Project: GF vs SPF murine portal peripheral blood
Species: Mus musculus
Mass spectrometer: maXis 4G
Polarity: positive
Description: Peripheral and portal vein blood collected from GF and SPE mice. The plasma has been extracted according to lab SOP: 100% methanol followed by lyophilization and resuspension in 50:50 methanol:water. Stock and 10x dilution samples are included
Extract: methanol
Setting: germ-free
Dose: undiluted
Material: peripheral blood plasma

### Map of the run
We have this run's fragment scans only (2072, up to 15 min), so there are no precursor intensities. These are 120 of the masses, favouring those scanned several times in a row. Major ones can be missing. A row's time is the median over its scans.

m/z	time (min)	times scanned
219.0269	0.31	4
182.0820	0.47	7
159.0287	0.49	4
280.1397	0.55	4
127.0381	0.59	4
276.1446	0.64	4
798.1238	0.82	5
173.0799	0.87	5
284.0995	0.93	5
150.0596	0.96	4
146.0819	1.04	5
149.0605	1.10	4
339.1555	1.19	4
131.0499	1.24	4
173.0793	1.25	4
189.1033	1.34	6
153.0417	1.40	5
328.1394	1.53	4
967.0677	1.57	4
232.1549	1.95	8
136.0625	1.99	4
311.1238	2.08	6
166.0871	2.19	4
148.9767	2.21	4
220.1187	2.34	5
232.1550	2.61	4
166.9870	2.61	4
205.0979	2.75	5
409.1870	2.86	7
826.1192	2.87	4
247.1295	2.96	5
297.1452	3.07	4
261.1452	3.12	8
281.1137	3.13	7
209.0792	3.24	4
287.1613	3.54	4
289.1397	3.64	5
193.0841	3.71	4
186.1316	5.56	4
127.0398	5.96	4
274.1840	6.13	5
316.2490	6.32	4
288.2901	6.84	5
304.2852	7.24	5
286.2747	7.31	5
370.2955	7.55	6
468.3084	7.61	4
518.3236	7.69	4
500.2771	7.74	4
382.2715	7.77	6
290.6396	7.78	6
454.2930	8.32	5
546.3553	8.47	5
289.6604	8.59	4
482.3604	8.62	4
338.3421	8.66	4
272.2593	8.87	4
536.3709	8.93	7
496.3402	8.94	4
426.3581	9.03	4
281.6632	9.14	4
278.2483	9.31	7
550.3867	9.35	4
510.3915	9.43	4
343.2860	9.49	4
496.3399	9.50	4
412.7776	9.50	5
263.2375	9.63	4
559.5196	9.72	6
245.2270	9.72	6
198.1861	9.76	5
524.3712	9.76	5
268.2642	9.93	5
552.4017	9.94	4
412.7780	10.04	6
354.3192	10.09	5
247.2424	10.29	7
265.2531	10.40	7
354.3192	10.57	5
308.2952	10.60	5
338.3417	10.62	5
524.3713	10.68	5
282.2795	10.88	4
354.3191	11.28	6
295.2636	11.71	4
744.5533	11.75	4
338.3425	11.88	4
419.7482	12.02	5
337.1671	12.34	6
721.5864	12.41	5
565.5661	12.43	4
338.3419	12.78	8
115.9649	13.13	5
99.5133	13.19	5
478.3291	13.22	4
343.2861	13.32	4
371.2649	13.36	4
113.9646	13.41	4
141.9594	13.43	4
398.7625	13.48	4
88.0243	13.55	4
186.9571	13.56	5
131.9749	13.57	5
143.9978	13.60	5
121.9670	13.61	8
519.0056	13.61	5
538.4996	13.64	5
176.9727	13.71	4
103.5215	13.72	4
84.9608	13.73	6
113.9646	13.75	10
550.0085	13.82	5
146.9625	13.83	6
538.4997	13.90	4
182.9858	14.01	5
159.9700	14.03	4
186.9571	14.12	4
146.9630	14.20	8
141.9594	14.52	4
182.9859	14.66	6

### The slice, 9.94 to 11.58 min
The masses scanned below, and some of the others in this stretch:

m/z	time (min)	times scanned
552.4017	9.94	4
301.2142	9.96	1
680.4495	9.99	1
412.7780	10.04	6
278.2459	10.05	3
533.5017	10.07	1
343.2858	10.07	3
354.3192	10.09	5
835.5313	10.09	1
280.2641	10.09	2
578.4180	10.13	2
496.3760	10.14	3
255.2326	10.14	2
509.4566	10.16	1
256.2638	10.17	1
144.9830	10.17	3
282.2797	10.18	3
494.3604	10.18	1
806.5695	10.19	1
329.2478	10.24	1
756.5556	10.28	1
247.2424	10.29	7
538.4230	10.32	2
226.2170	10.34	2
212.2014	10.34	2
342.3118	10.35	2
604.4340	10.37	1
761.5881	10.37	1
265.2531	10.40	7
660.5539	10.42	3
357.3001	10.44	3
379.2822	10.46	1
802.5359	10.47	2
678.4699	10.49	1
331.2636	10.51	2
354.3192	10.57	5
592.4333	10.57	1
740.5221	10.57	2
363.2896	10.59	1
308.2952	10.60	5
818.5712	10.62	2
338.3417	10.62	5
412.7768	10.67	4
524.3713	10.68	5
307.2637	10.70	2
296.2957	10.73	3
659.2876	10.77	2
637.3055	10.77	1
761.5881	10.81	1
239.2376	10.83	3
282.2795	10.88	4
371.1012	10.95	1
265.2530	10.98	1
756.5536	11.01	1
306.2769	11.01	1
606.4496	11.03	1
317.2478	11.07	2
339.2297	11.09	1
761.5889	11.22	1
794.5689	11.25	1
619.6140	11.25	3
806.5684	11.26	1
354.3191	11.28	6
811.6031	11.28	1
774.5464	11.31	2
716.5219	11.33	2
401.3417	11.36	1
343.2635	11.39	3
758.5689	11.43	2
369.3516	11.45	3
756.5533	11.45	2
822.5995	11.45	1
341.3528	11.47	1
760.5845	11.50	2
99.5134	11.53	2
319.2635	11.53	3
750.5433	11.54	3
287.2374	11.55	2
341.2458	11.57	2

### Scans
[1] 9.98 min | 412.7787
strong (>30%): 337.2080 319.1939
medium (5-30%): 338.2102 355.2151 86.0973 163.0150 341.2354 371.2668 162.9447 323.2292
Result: Low-mass fragments fit 86.0973 C5H12N+. No formula scored well. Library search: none.

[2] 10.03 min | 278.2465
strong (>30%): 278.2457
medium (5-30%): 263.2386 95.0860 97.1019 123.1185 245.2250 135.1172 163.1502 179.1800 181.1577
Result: Low-mass fragments fit 135.1172 C10H15+, 97.1019 C7H13+, 95.0860 C7H11+. Candidate ion formulas, none certain: C18H32NO+ 0.12. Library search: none.

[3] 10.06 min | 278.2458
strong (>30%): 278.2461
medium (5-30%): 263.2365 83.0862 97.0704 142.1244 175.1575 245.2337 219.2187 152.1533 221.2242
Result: Tentative composition C16H33NNaO+. Another ion of the same compound would help confirm this.

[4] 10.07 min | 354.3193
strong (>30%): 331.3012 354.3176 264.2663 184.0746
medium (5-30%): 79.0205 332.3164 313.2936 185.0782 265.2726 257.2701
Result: No formula scored well. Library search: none.

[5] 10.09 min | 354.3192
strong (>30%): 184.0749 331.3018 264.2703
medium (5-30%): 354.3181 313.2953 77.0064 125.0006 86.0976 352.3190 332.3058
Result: Low-mass fragments fit 86.0976 C5H12N+. No formula scored well. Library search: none.

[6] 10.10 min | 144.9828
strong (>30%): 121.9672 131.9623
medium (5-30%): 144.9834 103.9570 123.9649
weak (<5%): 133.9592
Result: Tentative composition C5H2N2NaS+. This spectrum alone may not be enough to confirm it. Some main peaks are unassigned, so the spectrum may be mixed.

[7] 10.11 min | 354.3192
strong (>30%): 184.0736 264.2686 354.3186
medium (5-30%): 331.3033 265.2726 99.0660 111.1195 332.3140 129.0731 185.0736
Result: No formula scored well. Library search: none.

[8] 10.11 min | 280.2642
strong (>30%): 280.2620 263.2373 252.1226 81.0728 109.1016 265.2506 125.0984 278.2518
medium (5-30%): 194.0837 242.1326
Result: Low-mass fragments fit 109.1016 C8H13+. No formula scored well. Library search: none.

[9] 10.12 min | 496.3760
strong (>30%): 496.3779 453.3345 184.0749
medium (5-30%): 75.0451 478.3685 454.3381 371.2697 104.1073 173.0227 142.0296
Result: C25H55NO6P+; most likely C25H54NO6P as [M+H]+. No structure assigned. Class: Glycerophospholipids.
Peak formulas, by exact mass: 75.0451: C3H7O2+; 104.1073: C5H14NO+; 173.0227: C3H10O6P+; 184.0749: C5H15NO4P+; 453.3345: C23H50O6P+ loss of C2H5N; 478.3685: C25H53NO5P+ loss of H2O; 496.3779: precursor

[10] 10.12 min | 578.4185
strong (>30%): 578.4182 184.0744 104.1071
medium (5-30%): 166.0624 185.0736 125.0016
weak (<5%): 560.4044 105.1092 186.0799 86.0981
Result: Level 3: LPC 22:1 | C30H60NO7P | [M+H]+.
Peak formulas, by exact mass: 104.1071: C5H14NO+; 184.0744: C5H15NO4P+

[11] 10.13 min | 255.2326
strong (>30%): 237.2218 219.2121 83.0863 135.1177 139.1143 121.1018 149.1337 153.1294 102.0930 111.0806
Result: Ion formula C16H31O2+; adduct and structure open. Class: Fatty Acyls.
Peak formulas, by exact mass: 83.0863: C6H11+; 111.0806: C7H11O+; 121.1018: C9H13+; 135.1177: C10H15+; 219.2121: C16H27+ loss of 2 H2O; 237.2218: C16H29O+ loss of H2O

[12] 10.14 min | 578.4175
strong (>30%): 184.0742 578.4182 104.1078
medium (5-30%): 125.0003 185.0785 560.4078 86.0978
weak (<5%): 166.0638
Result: Lipid: LPC 22:1 (C30H60NO7P, [M+H]+). Double-bond position and branching are not determined.
Peak formulas, by exact mass: 86.0978: C5H12N+; 104.1078: C5H14NO+; 125.0003: C2H6O4P+; 184.0742: C5H15NO4P+; 578.4182: precursor

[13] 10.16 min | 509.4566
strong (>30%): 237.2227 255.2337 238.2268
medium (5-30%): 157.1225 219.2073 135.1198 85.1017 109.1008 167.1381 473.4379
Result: Ion formula C32H61O4+; adduct and structure open. Class: Fatty Acyls.
Peak formulas, by exact mass: 85.1017: C6H13+; 157.1225: C9H17O2+; 237.2227: C16H29O+; 255.2337: C16H31O2+; 473.4379: C32H57O2+ loss of 2 H2O

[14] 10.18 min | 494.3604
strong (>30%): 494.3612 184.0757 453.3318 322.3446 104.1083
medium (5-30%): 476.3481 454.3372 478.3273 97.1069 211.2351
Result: Tentative composition C25H53NO6P+.

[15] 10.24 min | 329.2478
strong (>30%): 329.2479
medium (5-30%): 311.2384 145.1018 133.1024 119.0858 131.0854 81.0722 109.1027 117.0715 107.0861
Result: Ion formula C22H33O2+; adduct and structure open.
Peak formulas, by exact mass: 107.0861: C8H11+; 109.1027: C8H13+; 117.0715: C9H9+; 119.0858: C9H11+; 131.0854: C10H11+; 133.1024: C10H13+; 145.1018: C11H13+; 311.2384: C22H31O+ loss of H2O; 329.2479: precursor

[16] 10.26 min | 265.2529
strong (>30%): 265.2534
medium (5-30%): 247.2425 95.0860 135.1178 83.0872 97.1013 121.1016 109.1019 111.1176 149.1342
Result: Ion formula C18H33O+; adduct and structure open. Class: Fatty Acyls.
Peak formulas, by exact mass: 95.0860: C7H11+; 97.1013: C7H13+; 109.1019: C8H13+; 111.1176: C8H15+; 121.1016: C9H13+; 135.1178: C10H15+; 149.1342: C11H17+; 247.2425: C18H31+ loss of H2O; 265.2534: precursor

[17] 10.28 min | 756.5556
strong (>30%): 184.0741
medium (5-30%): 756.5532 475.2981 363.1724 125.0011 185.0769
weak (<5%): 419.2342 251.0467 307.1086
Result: Lipid: PC 34:3 (C42H78NO8P, [M+H]+).
Peak formulas, by exact mass: 125.0011: C2H6O4P+; 184.0741: C5H15NO4P+; 363.1724: C20H28O4P+; 756.5532: precursor

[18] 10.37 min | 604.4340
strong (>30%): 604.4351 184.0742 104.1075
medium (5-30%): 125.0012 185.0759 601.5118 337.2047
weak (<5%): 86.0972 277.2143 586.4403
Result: lysophosphatidylcholine; LPC 24:2; C32H62NO7P; [M+H]+.
Peak formulas, by exact mass: 86.0972: C5H12N+; 104.1075: C5H14NO+; 125.0012: C2H6O4P+; 184.0742: C5H15NO4P+; 604.4351: precursor

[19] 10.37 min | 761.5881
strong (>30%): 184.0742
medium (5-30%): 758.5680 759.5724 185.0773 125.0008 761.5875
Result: Likely the lipid PC 34:1 (C42H82NO8P, [M+H]+). The selected precursor is its M+1 isotope peak.

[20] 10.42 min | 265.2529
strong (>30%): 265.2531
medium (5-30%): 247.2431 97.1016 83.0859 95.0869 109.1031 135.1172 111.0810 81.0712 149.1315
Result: Ion formula C18H33O+; adduct and structure open. Class: Fatty Acyls.
Peak formulas, by exact mass: 81.0712: C6H9+; 83.0859: C6H11+; 95.0869: C7H11+; 97.1016: C7H13+; 111.0810: C7H11O+; 135.1172: C10H15+; 247.2431: C18H31+ loss of H2O; 265.2531: precursor

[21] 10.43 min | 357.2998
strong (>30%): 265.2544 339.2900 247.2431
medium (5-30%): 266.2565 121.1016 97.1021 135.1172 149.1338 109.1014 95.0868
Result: MG 18:1, C21H40O4, [M+H]+ (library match). Belongs to monoacylglycerol.
Peak formulas, by exact mass: 95.0868: C7H11+; 97.1021: C7H13+; 109.1014: C8H13+; 121.1016: C9H13+; 135.1172: C10H15+; 149.1338: C11H17+; 247.2431: C18H31+; 265.2544: C18H33O+ loss of C3H8O3; 339.2900: C21H39O3+ loss of H2O

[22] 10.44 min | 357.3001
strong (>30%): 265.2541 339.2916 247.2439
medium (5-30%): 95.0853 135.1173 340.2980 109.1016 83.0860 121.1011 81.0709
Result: C21H40O4, [M+H]+: MG 18:1 or an isomer (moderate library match). Belongs to monoacylglycerol.
Peak formulas, by exact mass: 81.0709: C6H9+; 83.0860: C6H11+; 95.0853: C7H11+; 109.1016: C8H13+; 121.1011: C9H13+; 135.1173: C10H15+; 247.2439: C18H31+; 265.2541: C18H33O+ loss of C3H8O3; 339.2916: C21H39O3+ loss of H2O

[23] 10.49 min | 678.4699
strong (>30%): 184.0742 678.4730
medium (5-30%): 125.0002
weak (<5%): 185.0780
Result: Ion formula C35H69NO9P+; adduct and structure open. Class: Glycerophospholipids.
Peak formulas, by exact mass: 125.0002: C2H6O4P+; 184.0742: C5H15NO4P+; 678.4730: precursor

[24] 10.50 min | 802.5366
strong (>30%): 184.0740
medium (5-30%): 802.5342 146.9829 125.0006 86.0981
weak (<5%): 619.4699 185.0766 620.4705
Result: Ion formula C44H78NNaO8P+; adduct and structure open. Class: Glycerophospholipids.
Peak formulas, by exact mass: 146.9829: C2H5NaO4P+; 802.5342: precursor

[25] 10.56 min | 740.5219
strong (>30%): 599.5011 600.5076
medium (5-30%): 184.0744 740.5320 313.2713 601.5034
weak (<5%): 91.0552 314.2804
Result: Ion formula C41H75NO8P+; adduct and structure open. Class: Glycerophospholipids.
Peak formulas, by exact mass: 184.0744: C5H15NO4P+; 740.5320: precursor

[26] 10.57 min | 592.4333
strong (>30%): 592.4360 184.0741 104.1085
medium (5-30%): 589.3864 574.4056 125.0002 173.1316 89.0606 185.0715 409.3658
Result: LPC 23:1, C31H62NO7P, [M+H]+; lysophosphatidylcholine by its class-specific fragments.
Peak formulas, by exact mass: 104.1085: C5H14NO+; 125.0002: C2H6O4P+; 184.0741: C5H15NO4P+; 592.4360: precursor

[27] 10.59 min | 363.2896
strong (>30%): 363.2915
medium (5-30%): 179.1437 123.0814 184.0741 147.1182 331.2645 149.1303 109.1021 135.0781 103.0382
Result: Precursor loses CH4O to 331.2645. Low-mass fragments fit 147.1182 C11H15+, 123.0814 C8H11O+, 109.1021 C8H13+. No formula scored well. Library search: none.

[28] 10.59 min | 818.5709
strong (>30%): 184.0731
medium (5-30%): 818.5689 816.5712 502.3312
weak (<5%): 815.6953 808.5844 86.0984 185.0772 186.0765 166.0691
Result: Tentative composition C47H81NO8P+. Class: Glycerophospholipids.
Peak formulas, by exact mass: 502.3312: C26H49NO6P+; 818.5689: precursor

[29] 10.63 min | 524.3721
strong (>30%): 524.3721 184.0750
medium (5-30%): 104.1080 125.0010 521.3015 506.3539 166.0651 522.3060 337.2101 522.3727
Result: Level 3: LPC 18:0 | C26H54NO7P | [M+H]+.
Peak formulas, by exact mass: 104.1080: C5H14NO+; 125.0010: C2H6O4P+; 184.0750: C5H15NO4P+; 524.3721: precursor

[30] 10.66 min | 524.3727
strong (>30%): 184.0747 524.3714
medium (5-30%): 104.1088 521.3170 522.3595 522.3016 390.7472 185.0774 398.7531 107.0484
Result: Fragments are those of a lysophosphatidylcholine. Mass fits LPC 18:0, C26H54NO7P, as [M+H]+.
Peak formulas, by exact mass: 184.0747: C5H15NO4P+; 524.3714: precursor

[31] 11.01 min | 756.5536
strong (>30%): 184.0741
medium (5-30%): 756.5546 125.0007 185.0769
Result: C42H79NO8P+; most likely C42H78NO8P as [M+H]+. No structure assigned. Class: Glycerophospholipids.
Peak formulas, by exact mass: 125.0007: C2H6O4P+; 184.0741: C5H15NO4P+; 756.5546: precursor

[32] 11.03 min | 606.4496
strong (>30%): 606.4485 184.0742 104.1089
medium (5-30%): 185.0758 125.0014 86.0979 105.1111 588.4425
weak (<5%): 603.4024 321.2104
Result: [M+H]+ of LPC 24:1, C32H64NO7P (rule-based lipid annotation). The chain is known only by its carbons and double bonds.
Peak formulas, by exact mass: 86.0979: C5H12N+; 125.0014: C2H6O4P+; 184.0742: C5H15NO4P+; 588.4425: C32H63NO6P+ loss of H2O; 606.4485: precursor

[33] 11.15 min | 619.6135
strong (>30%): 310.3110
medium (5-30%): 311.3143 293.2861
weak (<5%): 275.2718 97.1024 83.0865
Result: Ion formula C40H79N2O2+; adduct and structure open.
Peak formulas, by exact mass: 275.2718: C15H35N2O2+; 293.2861: C20H37O+; 310.3110: C20H40NO+

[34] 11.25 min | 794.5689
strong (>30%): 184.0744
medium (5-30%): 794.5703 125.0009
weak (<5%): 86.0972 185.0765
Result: C45H81NO8P+; most likely C45H80NO8P as [M+H]+. No structure assigned. Class: Glycerophospholipids.
Peak formulas, by exact mass: 125.0009: C2H6O4P+; 184.0744: C5H15NO4P+; 794.5703: precursor

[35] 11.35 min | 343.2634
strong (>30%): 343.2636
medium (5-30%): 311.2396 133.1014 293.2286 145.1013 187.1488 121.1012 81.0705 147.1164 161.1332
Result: Tentative composition C23H35O2+.
Peak formulas, by exact mass: 81.0705: C6H9+; 121.1012: C9H13+; 133.1014: C10H13+; 145.1013: C11H13+; 161.1332: C12H17+; 187.1488: C14H19+; 293.2286: C22H29+; 311.2396: C22H31O+ loss of CH4O; 343.2636: precursor

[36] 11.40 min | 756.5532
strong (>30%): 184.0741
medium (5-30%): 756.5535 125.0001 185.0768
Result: C42H79NO8P+; most likely C42H78NO8P as [M+H]+. No structure assigned. Class: Glycerophospholipids.
Peak formulas, by exact mass: 125.0001: C2H6O4P+; 184.0741: C5H15NO4P+; 756.5535: precursor

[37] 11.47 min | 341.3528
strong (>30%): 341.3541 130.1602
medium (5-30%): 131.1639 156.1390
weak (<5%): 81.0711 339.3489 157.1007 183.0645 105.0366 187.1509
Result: Tentative composition C21H45N2O+.
Peak formulas, by exact mass: 81.0711: C6H9+; 130.1602: C8H20N+; 156.1390: C9H18NO+; 341.3541: precursor

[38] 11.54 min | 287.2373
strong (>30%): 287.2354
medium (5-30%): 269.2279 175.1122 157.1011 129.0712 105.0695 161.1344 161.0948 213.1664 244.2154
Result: Precursor loses H2O to 269.2279. Low-mass fragments fit 129.0712 C10H9+. No formula scored well. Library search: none.

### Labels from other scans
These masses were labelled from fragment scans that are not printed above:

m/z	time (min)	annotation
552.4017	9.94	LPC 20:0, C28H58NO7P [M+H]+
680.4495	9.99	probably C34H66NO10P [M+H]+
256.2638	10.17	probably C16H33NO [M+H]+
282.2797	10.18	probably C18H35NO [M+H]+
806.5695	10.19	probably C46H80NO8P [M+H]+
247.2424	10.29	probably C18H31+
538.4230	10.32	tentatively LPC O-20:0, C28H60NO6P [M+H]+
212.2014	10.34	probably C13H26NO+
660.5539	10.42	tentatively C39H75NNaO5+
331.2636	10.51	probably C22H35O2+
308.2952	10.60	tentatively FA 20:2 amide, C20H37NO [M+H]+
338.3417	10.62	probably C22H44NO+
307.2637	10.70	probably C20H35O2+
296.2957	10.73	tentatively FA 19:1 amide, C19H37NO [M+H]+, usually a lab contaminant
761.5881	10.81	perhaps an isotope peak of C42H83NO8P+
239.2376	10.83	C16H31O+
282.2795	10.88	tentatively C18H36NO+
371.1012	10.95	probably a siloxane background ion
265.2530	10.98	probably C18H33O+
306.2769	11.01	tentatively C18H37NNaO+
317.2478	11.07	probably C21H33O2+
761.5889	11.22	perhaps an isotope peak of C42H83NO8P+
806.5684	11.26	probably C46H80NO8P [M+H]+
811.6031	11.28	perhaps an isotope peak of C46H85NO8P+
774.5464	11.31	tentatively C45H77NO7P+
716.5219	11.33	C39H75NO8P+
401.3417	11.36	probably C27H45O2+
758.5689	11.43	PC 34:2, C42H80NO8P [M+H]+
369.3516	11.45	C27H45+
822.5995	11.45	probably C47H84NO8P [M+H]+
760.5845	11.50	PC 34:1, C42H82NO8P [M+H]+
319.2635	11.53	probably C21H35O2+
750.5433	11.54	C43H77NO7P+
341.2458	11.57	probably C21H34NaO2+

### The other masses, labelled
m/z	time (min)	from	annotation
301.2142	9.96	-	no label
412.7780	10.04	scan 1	no label
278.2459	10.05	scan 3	tentatively C16H33NNaO+
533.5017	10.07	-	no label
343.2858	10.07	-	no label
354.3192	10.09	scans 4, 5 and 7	no label
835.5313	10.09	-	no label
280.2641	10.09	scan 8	no label
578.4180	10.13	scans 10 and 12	LPC 22:1, C30H60NO7P [M+H]+
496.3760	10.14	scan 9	probably C25H54NO6P [M+H]+
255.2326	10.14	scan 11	C16H31O2+
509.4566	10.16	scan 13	C32H61O4+
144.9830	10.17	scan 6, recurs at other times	tentatively C5H2N2NaS+ (the spectrum may be mixed) (perhaps background, or a peak's tail)
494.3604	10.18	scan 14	tentatively C25H53NO6P+
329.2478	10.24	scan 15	C22H33O2+
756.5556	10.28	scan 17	PC 34:3, C42H78NO8P [M+H]+
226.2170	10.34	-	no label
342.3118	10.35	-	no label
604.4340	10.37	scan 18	LPC 24:2, C32H62NO7P [M+H]+
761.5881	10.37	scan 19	perhaps an isotope peak of C42H83NO8P+
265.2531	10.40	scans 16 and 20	C18H33O+
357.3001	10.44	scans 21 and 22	putatively MG 18:1, C21H40O4 [M+H]+
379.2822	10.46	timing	probably [M+Na]+ of the molecule that gives 357.3001 (putatively MG 18:1)
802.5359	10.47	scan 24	C44H78NNaO8P+
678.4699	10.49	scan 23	C35H69NO9P+
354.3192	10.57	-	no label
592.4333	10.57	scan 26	LPC 23:1, C31H62NO7P [M+H]+
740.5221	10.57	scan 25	C41H75NO8P+
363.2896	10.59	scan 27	no label
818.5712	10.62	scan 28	tentatively C47H81NO8P+
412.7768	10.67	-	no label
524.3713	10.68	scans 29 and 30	LPC 18:0, C26H54NO7P [M+H]+
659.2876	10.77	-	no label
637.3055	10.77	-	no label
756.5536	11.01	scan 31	probably C42H78NO8P [M+H]+
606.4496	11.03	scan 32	LPC 24:1, C32H64NO7P [M+H]+
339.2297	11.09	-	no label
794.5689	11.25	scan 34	probably C45H80NO8P [M+H]+
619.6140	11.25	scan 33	C40H79N2O2+
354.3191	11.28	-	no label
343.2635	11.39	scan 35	tentatively C23H35O2+
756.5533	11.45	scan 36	probably C42H78NO8P [M+H]+
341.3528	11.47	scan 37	tentatively C21H45N2O+
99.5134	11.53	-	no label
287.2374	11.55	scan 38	no label

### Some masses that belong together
- At 10.44 min, 2 masses probably come from one molecule, putatively MG 18:1 (C21H40O4): 357.3001 [M+H]+ and 379.2822 [M+Na]+.